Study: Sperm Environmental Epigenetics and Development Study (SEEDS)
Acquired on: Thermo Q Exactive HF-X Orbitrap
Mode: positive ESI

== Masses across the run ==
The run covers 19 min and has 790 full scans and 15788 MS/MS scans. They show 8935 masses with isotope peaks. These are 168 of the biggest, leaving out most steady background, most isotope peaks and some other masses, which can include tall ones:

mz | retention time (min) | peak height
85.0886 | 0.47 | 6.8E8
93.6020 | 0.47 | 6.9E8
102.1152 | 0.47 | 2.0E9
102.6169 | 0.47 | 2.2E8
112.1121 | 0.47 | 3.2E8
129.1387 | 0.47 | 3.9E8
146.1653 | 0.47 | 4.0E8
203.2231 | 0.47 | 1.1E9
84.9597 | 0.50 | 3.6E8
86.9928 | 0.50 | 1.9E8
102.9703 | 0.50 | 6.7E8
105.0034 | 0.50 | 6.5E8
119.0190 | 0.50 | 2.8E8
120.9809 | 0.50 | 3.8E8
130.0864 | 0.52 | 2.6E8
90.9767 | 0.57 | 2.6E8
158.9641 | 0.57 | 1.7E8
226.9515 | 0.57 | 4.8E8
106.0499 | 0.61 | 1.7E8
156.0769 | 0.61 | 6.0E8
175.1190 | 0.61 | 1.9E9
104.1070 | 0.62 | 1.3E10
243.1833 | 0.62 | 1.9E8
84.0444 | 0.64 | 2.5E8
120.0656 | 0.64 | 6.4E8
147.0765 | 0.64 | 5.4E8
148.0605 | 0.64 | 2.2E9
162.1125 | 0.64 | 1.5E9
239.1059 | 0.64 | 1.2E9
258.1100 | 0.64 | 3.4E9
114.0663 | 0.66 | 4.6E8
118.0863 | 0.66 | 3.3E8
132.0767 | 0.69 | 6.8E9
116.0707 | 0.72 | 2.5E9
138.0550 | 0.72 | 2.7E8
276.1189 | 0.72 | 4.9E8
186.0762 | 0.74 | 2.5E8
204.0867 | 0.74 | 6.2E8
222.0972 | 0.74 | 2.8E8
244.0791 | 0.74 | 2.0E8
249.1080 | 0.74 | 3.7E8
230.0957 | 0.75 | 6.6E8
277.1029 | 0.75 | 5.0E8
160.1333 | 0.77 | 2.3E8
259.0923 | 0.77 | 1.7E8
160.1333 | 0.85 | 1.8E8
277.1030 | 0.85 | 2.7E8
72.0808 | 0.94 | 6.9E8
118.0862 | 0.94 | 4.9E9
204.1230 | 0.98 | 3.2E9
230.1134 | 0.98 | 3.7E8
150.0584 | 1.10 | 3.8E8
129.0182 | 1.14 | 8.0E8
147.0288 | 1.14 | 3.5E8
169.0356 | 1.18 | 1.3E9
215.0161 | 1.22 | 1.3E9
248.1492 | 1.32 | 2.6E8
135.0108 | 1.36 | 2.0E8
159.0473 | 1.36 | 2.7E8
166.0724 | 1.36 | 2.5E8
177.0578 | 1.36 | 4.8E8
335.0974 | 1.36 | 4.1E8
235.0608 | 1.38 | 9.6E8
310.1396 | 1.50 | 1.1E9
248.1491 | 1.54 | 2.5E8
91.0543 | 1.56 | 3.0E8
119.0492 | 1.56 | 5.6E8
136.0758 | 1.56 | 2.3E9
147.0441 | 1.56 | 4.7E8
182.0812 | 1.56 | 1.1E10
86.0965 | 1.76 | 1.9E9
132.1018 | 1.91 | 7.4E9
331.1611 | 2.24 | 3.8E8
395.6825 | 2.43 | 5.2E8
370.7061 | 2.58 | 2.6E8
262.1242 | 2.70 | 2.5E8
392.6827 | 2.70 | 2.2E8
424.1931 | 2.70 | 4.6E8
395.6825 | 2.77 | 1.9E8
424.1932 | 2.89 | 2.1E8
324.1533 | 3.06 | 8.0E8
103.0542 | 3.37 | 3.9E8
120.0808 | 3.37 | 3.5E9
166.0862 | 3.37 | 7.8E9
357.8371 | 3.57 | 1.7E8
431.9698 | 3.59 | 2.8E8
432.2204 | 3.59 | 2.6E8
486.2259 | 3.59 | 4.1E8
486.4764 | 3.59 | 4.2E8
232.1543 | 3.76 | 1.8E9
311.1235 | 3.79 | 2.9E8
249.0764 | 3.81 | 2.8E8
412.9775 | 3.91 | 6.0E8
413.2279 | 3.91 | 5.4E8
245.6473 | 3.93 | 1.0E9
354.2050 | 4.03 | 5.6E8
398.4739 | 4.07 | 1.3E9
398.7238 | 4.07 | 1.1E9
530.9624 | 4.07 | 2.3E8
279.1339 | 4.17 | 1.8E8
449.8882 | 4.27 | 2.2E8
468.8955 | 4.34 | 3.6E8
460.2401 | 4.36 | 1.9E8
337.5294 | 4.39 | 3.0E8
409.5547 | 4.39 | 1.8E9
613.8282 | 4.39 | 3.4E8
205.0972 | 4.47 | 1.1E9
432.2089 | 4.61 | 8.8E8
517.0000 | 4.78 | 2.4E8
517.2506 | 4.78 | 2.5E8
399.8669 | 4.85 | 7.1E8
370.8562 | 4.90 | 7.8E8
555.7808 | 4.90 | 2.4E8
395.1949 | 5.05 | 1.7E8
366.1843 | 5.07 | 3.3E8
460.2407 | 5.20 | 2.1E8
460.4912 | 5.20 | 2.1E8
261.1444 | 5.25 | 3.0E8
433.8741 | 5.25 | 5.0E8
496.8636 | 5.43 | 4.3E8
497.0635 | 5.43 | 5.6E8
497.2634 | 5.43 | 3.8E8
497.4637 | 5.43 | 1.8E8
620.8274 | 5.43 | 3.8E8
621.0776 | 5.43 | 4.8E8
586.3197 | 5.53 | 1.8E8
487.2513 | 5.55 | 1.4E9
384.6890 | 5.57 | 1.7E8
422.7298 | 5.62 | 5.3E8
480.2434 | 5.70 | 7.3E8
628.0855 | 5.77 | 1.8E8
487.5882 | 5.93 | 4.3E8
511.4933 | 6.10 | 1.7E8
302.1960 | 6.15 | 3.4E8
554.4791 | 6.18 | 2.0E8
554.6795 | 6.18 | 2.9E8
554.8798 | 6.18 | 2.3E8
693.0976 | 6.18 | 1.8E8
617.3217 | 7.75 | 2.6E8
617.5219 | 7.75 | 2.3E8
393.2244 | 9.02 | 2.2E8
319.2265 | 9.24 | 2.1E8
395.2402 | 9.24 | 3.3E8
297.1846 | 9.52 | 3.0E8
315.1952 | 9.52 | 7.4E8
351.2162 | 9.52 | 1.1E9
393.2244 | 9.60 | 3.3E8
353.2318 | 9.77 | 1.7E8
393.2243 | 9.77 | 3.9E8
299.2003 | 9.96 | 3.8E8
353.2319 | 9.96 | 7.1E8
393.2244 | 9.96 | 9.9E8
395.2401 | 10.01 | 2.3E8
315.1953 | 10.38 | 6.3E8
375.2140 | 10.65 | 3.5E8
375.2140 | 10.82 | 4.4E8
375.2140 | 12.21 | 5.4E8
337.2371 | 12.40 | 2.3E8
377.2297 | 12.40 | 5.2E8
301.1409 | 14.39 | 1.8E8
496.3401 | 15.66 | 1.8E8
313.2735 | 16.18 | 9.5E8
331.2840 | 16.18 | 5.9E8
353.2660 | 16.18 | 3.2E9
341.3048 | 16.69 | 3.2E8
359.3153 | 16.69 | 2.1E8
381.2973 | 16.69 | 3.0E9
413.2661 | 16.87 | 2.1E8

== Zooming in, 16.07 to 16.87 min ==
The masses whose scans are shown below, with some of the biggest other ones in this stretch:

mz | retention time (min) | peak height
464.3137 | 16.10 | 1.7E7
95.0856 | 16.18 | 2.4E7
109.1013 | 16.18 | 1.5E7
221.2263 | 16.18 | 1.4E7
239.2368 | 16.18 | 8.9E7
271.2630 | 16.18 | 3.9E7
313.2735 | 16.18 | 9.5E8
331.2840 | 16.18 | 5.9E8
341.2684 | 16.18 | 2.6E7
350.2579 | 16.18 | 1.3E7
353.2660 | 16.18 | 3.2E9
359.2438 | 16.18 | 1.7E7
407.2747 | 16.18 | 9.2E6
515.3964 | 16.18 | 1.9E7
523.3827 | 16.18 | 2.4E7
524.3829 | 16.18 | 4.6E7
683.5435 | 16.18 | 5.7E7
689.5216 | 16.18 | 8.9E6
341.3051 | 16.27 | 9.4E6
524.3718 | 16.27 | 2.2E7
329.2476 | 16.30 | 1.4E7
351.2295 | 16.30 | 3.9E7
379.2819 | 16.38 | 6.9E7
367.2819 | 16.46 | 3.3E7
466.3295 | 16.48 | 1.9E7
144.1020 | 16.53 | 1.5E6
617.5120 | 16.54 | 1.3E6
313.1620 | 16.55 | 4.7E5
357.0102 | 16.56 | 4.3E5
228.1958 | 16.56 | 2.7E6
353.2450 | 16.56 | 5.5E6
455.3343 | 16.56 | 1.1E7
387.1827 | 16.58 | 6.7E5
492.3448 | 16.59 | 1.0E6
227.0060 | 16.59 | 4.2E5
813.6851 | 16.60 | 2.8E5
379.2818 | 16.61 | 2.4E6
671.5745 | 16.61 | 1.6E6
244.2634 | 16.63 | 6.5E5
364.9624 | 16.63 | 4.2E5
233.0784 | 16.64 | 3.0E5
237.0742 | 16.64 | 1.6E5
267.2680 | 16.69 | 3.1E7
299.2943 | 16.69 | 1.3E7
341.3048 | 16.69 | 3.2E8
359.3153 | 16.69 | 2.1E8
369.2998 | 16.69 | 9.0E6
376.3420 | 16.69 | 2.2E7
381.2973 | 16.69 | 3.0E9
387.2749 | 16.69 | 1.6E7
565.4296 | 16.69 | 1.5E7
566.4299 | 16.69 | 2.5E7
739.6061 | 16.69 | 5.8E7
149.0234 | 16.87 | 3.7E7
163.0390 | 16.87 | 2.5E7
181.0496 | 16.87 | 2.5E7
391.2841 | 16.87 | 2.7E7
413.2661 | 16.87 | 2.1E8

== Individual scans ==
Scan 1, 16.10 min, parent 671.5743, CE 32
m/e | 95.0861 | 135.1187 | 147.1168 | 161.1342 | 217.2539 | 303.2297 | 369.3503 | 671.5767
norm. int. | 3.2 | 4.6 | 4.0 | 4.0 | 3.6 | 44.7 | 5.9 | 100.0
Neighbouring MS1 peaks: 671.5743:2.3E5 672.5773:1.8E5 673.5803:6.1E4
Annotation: A weak lead: CE 18:2, C45H76O2, [M+Na]+. Confidence 0.57.
Peak assignments: m/z 95.0861 C7H11+; m/z 147.1168 C11H15+; m/z 303.2297 C18H32NaO2+; m/z 671.5767 C45H76NaO2+ precursor

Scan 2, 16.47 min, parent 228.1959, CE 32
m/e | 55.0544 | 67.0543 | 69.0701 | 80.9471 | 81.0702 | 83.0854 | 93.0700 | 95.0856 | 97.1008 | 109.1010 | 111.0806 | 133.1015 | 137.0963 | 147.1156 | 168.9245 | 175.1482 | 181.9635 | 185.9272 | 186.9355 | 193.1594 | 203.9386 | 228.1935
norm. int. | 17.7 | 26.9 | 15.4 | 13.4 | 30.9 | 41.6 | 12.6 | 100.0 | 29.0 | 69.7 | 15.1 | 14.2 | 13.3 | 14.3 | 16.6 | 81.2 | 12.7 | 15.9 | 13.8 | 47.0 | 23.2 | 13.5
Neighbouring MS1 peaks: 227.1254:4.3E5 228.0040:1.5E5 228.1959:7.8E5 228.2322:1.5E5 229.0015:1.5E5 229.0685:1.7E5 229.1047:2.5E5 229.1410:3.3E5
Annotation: Composition C13H26NO2+; not identified further. Confidence 1.00.
Peak assignments: m/z 55.0544 C4H7+ (C9H19NO2 lost); m/z 67.0543 C5H7+ (C8H19NO2 lost); m/z 69.0701 C5H9+ (C8H17NO2 lost); m/z 81.0702 C6H9+ (C7H17NO2 lost); m/z 83.0854 C6H11+ (C7H15NO2 lost); m/z 93.0700 C7H9+; m/z 95.0856 C7H11+ (C6H15NO2 lost); m/z 97.1008 C7H13+ (C6H13NO2 lost); m/z 109.1010 C8H13+ (C5H13NO2 lost); m/z 111.0806 C7H11O+ (C6H15NO lost); m/z 133.1015 C10H13+; m/z 175.1482 C13H19+ (2 H2O + NH3 lost); m/z 193.1594 C13H21O+ (H2O + NH3 lost); m/z 228.1935 C13H26NO2+ precursor

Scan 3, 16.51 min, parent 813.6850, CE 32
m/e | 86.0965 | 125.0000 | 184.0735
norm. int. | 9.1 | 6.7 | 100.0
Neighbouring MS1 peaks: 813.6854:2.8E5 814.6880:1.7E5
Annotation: sphingomyelin; SM 42:2;O2; C47H93N2O6P; [M+H]+.
Peak assignments: m/z 86.0965 C5H12N+; m/z 125.0000 C2H6O4P+; m/z 184.0735 C5H15NO4P+

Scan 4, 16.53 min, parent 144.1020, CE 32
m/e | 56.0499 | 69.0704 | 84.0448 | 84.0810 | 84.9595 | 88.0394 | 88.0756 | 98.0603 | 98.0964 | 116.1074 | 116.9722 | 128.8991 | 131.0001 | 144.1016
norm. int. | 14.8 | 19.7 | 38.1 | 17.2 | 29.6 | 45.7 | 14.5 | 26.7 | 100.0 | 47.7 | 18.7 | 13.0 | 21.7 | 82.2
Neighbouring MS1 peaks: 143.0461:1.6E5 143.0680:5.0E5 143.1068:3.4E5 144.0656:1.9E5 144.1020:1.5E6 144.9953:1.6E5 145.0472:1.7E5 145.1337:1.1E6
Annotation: Composition C7H14NO2+; not identified further. Confidence 0.98.
Peak assignments: m/z 56.0499 C3H6N+ (C4H8O2 lost); m/z 69.0704 C5H9+ (C2H5NO2 lost); m/z 84.0448 C4H6NO+ (C3H8O lost); m/z 84.0810 C5H10N+ (C2H4O2 lost); m/z 88.0394 C3H6NO2+ (C4H8 lost); m/z 88.0756 C4H10NO+ (C3H4O lost); m/z 98.0603 C5H8NO+ (C2H6O lost); m/z 98.0964 C6H12N+ (CH2O2 lost); m/z 116.1074 C6H14NO+ (CO lost); m/z 144.1016 C7H14NO2+ precursor

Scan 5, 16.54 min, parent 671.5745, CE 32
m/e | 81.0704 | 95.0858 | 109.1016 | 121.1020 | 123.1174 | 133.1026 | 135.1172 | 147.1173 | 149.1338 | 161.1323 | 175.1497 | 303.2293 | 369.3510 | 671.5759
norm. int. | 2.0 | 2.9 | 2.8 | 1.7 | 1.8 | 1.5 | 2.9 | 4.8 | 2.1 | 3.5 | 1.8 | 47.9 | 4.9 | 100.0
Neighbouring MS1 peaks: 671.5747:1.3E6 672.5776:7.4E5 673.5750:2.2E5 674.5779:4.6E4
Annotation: A weak lead: CE 18:2, C45H76O2, [M+Na]+. Confidence 0.56.
Peak assignments: m/z 81.0704 C6H9+; m/z 95.0858 C7H11+; m/z 109.1016 C8H13+; m/z 135.1172 C10H15+; m/z 147.1173 C11H15+; m/z 161.1323 C12H17+; m/z 303.2293 C18H32NaO2+; m/z 369.3510 C27H45+; m/z 671.5759 C45H76NaO2+ precursor

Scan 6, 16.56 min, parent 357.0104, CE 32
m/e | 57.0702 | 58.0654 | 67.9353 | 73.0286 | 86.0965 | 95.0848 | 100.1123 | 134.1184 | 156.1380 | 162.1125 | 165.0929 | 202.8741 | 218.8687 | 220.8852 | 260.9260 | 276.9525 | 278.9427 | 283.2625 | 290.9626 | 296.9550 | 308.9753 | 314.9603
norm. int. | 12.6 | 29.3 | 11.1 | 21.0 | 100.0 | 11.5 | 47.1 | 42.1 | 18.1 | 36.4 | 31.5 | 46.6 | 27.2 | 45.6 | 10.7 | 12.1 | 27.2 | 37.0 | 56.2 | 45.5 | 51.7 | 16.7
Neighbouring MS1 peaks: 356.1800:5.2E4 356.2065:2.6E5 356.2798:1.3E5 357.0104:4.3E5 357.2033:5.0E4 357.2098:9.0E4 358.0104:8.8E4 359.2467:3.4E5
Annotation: Reads as inorganic or metal-containing ion. Confidence 0.80.

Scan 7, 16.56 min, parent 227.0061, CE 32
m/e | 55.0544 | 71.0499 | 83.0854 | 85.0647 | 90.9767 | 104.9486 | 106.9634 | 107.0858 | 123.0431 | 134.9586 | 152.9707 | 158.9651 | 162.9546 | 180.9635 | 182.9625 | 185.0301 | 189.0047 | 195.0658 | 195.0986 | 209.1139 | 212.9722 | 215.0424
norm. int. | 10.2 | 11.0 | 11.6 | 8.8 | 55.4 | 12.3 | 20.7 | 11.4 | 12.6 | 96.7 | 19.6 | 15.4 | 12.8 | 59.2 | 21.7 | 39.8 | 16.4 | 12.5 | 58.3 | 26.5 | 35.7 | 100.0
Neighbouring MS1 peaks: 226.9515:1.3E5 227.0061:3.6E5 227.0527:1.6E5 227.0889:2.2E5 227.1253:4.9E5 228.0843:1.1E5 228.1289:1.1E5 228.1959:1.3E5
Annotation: Likely nickel adduct ion: NiC6H12NO3Na+. Confidence 0.52. The spectrum may be mixed.

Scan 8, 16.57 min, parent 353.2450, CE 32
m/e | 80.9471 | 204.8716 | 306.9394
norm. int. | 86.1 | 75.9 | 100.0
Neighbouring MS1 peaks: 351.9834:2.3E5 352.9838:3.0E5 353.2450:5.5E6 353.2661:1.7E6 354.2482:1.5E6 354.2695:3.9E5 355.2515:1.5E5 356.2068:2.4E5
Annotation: Composition C22H34NaO2+; not identified further. Another ion of the same compound would help confirm this.

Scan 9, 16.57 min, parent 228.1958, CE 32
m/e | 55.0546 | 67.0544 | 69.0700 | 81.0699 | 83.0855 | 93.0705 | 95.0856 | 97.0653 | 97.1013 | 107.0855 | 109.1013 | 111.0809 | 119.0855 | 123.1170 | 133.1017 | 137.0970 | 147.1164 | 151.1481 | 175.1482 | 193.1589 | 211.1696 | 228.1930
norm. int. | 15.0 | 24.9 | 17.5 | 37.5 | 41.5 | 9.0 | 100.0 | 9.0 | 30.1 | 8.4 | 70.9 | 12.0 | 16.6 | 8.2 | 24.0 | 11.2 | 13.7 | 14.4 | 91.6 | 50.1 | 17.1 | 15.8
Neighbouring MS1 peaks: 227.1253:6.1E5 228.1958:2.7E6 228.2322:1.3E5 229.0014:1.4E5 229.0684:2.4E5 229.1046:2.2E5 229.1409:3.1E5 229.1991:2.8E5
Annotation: Composition C13H26NO2+; not identified further. Confidence 1.00. Likely class: Fatty Acyls.
Peak assignments: m/z 55.0546 C4H7+ (C9H19NO2 lost); m/z 67.0544 C5H7+ (C8H19NO2 lost); m/z 69.0700 C5H9+ (C8H17NO2 lost); m/z 81.0699 C6H9+ (C7H17NO2 lost); m/z 83.0855 C6H11+ (C7H15NO2 lost); m/z 93.0705 C7H9+; m/z 95.0856 C7H11+ (C6H15NO2 lost); m/z 97.0653 C6H9O+ (C7H17NO lost); m/z 97.1013 C7H13+ (C6H13NO2 lost); m/z 107.0855 C8H11+; m/z 109.1013 C8H13+ (C5H13NO2 lost); m/z 111.0809 C7H11O+ (C6H15NO lost); m/z 119.0855 C9H11+; m/z 123.1170 C9H15+ (C4H11NO2 lost); m/z 133.1017 C10H13+; m/z 147.1164 C11H15+; m/z 151.1481 C11H19+ (C2H7NO2 lost); m/z 175.1482 C13H19+ (2 H2O + NH3 lost); m/z 193.1589 C13H21O+ (H2O + NH3 lost); m/z 211.1696 C13H23O2+ (NH3 lost)

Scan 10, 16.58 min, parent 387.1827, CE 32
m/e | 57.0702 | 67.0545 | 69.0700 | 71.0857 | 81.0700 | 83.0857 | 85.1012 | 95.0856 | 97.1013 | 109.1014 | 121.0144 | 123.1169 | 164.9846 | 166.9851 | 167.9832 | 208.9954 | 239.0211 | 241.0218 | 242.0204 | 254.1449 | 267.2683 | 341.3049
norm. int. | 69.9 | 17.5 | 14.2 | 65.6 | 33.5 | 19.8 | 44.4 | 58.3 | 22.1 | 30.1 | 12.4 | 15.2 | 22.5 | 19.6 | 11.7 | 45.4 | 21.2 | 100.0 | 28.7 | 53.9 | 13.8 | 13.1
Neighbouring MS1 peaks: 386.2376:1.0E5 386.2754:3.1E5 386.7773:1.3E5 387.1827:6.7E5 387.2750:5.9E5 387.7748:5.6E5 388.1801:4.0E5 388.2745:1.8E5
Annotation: Low-mass fragments fit 123.1169 C9H15+, 109.1014 C8H13+, 97.1013 C7H13+, 95.0856 C7H11+, 85.1012 C6H13+, 83.0857 C6H11+, 81.0700 C6H9+, 71.0857 C5H11+, 69.0700 C5H9+, 67.0545 C5H7+, 57.0702 C4H9+. No confident formula. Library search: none. The spectrum may be mixed.

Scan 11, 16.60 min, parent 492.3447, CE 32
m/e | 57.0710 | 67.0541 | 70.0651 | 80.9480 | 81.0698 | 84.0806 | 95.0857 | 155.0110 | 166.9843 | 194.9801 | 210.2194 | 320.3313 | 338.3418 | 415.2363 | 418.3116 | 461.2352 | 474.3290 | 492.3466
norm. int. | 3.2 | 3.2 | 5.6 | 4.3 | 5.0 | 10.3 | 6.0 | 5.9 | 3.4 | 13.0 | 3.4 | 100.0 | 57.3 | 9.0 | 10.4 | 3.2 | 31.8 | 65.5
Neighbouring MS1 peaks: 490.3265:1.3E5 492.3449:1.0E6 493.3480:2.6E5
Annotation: Lipid LPE O-20:2 (C25H50NO6P, [M+H]+); chains and positions are not fixed. Confidence 0.92.
Peak assignments: m/z 70.0651 C4H8N+; m/z 81.0698 C6H9+; m/z 84.0806 C5H10N+; m/z 95.0857 C7H11+; m/z 155.0110 C3H8O5P+; m/z 320.3313 C22H42N+ (C3H9O6P lost); m/z 338.3418 C22H44NO+ (C3H7O5P lost); m/z 492.3466 C25H51NO6P+ precursor

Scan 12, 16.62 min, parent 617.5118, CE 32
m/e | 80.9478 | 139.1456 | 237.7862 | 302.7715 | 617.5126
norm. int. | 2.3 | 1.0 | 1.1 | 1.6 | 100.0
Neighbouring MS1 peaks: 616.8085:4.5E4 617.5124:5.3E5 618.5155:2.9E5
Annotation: Reads as inorganic or metal-containing ion. Confidence 0.65.

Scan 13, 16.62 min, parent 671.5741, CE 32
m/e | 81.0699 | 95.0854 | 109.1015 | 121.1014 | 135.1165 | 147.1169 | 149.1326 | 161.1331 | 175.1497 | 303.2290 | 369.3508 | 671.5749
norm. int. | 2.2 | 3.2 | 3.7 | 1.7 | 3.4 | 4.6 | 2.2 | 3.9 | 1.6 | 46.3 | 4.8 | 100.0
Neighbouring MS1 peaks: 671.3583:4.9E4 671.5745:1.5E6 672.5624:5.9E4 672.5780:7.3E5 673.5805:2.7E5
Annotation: A weak lead: CE 18:2, C45H76O2, [M+Na]+. Confidence 0.56.
Peak assignments: m/z 81.0699 C6H9+; m/z 95.0854 C7H11+; m/z 109.1015 C8H13+; m/z 135.1165 C10H15+; m/z 147.1169 C11H15+; m/z 149.1326 C11H17+; m/z 161.1331 C12H17+; m/z 303.2290 C18H32NaO2+; m/z 671.5749 C45H76NaO2+ precursor

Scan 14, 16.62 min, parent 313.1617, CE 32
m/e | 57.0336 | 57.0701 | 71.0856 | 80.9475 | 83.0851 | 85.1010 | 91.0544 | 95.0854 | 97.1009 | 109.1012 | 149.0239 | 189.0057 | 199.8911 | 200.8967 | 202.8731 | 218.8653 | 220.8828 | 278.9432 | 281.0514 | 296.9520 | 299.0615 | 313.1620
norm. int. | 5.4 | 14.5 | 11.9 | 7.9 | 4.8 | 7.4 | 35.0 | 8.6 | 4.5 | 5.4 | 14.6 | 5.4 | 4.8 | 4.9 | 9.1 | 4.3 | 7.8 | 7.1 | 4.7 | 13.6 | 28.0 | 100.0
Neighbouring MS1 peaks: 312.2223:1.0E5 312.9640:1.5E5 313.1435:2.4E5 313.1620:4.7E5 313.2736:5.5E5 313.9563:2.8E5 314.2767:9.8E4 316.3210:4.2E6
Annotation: Low-mass fragments fit 109.1012 C8H13+, 97.1009 C7H13+, 95.0854 C7H11+, 91.0544 C7H7+, 85.1010 C6H13+, 83.0851 C6H11+, 71.0856 C5H11+, 57.0701 C4H9+, 57.0336 C3H5O+. Often a marker: 91.0544 (benzyl or tropylium); isomers are possible. No confident formula. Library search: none. The spectrum may be mixed.

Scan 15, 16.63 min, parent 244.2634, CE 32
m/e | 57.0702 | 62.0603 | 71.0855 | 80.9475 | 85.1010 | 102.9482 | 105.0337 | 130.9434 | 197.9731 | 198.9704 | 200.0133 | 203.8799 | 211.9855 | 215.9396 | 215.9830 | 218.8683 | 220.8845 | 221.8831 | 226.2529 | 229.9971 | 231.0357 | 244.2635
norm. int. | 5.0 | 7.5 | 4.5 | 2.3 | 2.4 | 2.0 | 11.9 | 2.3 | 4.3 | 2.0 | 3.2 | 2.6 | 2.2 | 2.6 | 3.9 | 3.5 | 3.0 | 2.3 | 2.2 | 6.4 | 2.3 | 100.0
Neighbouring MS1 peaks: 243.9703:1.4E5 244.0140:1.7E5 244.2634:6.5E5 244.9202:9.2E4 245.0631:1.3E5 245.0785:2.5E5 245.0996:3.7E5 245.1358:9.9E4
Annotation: C15H34NO+; most likely C15H33NO as [M+H]+. No structure assigned.

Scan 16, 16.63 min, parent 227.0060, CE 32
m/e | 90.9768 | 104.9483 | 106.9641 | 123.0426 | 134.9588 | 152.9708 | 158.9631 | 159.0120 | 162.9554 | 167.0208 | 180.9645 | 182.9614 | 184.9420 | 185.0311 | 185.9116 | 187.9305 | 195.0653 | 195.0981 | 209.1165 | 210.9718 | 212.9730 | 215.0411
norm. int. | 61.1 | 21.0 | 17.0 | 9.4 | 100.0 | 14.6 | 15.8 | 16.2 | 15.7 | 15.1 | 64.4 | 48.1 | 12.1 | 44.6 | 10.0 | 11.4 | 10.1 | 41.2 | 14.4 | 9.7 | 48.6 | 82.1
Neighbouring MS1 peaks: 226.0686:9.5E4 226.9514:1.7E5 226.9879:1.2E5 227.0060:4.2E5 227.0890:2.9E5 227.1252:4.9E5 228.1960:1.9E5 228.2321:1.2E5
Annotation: Likely nickel adduct ion: NiC6H12NO3Na+. Confidence 0.52. The spectrum may be mixed.

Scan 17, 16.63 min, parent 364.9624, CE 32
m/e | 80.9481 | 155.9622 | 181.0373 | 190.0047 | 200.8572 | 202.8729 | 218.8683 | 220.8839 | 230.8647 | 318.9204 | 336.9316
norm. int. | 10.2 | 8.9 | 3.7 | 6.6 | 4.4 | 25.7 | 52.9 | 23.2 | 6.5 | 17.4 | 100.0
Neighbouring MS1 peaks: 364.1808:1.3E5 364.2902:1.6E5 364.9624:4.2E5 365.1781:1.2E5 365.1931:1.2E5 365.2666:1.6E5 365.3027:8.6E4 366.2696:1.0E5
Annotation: Reads as inorganic or metal-containing ion. Confidence 0.80. The spectrum may be mixed.

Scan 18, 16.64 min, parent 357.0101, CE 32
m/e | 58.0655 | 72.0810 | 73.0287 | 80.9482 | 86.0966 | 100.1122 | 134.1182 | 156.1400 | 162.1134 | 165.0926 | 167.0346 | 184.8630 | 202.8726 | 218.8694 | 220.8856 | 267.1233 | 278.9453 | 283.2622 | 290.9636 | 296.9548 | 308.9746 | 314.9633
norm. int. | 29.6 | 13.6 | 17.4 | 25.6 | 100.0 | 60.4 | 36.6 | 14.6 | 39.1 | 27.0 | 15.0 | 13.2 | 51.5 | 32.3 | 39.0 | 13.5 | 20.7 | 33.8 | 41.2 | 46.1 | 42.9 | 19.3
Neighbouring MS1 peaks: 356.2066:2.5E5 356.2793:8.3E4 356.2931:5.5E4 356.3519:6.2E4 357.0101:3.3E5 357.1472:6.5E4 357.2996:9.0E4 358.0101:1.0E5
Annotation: Reads as inorganic or metal-containing ion. Confidence 0.80. The spectrum may be mixed.

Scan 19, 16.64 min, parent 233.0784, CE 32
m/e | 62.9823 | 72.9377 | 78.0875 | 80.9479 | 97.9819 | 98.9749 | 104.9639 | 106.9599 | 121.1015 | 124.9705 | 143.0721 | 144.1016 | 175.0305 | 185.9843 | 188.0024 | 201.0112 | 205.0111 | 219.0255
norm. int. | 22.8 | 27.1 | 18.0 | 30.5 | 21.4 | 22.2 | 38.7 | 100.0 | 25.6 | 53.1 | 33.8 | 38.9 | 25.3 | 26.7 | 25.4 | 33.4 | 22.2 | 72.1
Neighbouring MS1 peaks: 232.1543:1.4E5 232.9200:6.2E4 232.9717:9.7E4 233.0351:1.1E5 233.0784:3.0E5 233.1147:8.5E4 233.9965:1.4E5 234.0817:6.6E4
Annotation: Low-mass fragments fit 144.1016 C7H14NO2+, 121.1015 C9H13+. No confident formula. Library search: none. The spectrum may be mixed.

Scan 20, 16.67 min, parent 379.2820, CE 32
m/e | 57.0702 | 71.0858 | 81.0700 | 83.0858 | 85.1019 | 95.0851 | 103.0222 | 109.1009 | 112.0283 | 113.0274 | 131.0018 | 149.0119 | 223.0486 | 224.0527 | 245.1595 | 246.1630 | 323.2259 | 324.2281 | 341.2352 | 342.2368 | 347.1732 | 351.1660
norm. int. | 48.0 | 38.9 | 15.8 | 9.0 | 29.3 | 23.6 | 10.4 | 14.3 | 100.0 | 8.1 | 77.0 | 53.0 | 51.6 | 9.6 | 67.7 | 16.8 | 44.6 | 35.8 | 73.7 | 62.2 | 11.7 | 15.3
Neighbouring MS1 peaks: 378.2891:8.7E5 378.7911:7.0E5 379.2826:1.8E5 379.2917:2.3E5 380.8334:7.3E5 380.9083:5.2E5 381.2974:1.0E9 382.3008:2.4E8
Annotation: Tentative composition C21H40NaO4+. Another ion of the same compound would help confirm this. The spectrum may be mixed.

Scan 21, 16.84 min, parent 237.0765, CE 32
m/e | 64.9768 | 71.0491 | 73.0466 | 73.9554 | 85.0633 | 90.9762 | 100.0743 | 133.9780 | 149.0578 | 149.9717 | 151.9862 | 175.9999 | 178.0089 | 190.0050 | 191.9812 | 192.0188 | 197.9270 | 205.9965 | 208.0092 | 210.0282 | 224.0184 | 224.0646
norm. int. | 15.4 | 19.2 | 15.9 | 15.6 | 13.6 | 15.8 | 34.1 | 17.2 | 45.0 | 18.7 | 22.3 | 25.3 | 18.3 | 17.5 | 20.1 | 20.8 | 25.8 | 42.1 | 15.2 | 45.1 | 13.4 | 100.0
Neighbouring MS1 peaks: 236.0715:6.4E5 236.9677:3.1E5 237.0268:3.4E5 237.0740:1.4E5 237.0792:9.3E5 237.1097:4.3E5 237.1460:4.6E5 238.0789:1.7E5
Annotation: Low-mass fragments fit 71.0491 C4H7O+. No confident formula. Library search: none. The spectrum may be mixed.

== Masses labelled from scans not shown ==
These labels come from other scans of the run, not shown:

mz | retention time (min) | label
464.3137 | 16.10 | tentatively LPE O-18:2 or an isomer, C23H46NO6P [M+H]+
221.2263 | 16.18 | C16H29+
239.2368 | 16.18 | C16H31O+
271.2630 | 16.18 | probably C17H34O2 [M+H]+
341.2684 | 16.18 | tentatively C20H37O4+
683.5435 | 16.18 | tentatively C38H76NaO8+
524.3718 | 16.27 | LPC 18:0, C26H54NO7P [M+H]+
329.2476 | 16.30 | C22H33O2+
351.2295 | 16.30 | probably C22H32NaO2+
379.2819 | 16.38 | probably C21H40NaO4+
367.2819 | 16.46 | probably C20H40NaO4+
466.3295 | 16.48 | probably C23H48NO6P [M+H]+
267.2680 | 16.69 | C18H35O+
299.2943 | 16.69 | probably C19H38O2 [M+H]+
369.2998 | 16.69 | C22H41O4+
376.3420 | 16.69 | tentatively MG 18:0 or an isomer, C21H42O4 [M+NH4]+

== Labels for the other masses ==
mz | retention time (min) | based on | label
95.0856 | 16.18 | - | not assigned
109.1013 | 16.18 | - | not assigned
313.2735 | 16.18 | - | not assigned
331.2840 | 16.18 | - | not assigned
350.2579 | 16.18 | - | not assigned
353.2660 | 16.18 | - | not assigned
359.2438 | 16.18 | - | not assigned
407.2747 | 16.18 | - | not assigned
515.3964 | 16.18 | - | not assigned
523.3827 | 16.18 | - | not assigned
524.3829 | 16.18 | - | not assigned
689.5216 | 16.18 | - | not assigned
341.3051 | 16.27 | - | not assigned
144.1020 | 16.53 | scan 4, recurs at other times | C7H14NO2+ (perhaps background, or a peak's tail)
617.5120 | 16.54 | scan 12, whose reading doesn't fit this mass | not assigned
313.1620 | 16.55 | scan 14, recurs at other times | not assigned (perhaps background, or a peak's tail)
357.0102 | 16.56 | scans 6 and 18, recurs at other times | probably an inorganic or metal-containing ion (perhaps background, or a peak's tail)
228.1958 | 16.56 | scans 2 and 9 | C13H26NO2+
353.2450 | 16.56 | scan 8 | probably C22H34NaO2+
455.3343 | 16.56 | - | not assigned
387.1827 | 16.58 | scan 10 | not assigned
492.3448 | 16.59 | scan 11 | LPE O-20:2, C25H50NO6P [M+H]+
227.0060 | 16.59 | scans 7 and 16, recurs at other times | probably a nickel adduct ion (perhaps background, or a peak's tail)
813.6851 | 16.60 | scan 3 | SM 42:2;O2, C47H93N2O6P [M+H]+
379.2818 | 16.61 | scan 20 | tentatively C21H40NaO4+ (the spectrum may be mixed)
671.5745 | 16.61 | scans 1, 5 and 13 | tentatively CE 18:2, C45H76O2 [M+Na]+
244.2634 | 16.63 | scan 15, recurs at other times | probably C15H33NO [M+H]+ (perhaps background, or a peak's tail)
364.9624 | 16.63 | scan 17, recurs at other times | probably an inorganic or metal-containing ion (perhaps background, or a peak's tail)
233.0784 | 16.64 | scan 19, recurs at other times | not assigned (perhaps background, or a peak's tail)
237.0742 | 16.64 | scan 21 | not assigned
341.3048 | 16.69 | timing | probably [M+H-H2O]+ of the molecule that gives 376.3420 (tentatively MG 18:0 or an isomer)
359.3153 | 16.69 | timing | probably [M+H]+ of the molecule that gives 376.3420 (tentatively MG 18:0 or an isomer)
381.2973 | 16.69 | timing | probably [M+Na]+ of the molecule that gives 376.3420 (tentatively MG 18:0 or an isomer)
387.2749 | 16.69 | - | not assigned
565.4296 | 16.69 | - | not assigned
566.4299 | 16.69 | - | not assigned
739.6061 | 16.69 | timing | probably [2M+Na]+ of the molecule that gives 376.3420 (tentatively MG 18:0 or an isomer)
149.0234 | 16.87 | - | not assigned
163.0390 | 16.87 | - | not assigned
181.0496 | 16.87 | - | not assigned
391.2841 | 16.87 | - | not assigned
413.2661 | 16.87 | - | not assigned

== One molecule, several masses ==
- At 16.69 min, 5 masses probably come from one molecule, tentatively MG 18:0 or an isomer (C21H42O4): 376.3420 [M+NH4]+, 359.3153 [M+H]+, 381.2973 [M+Na]+, 341.3048 [M+H-H2O]+ and 739.6061 [2M+Na]+.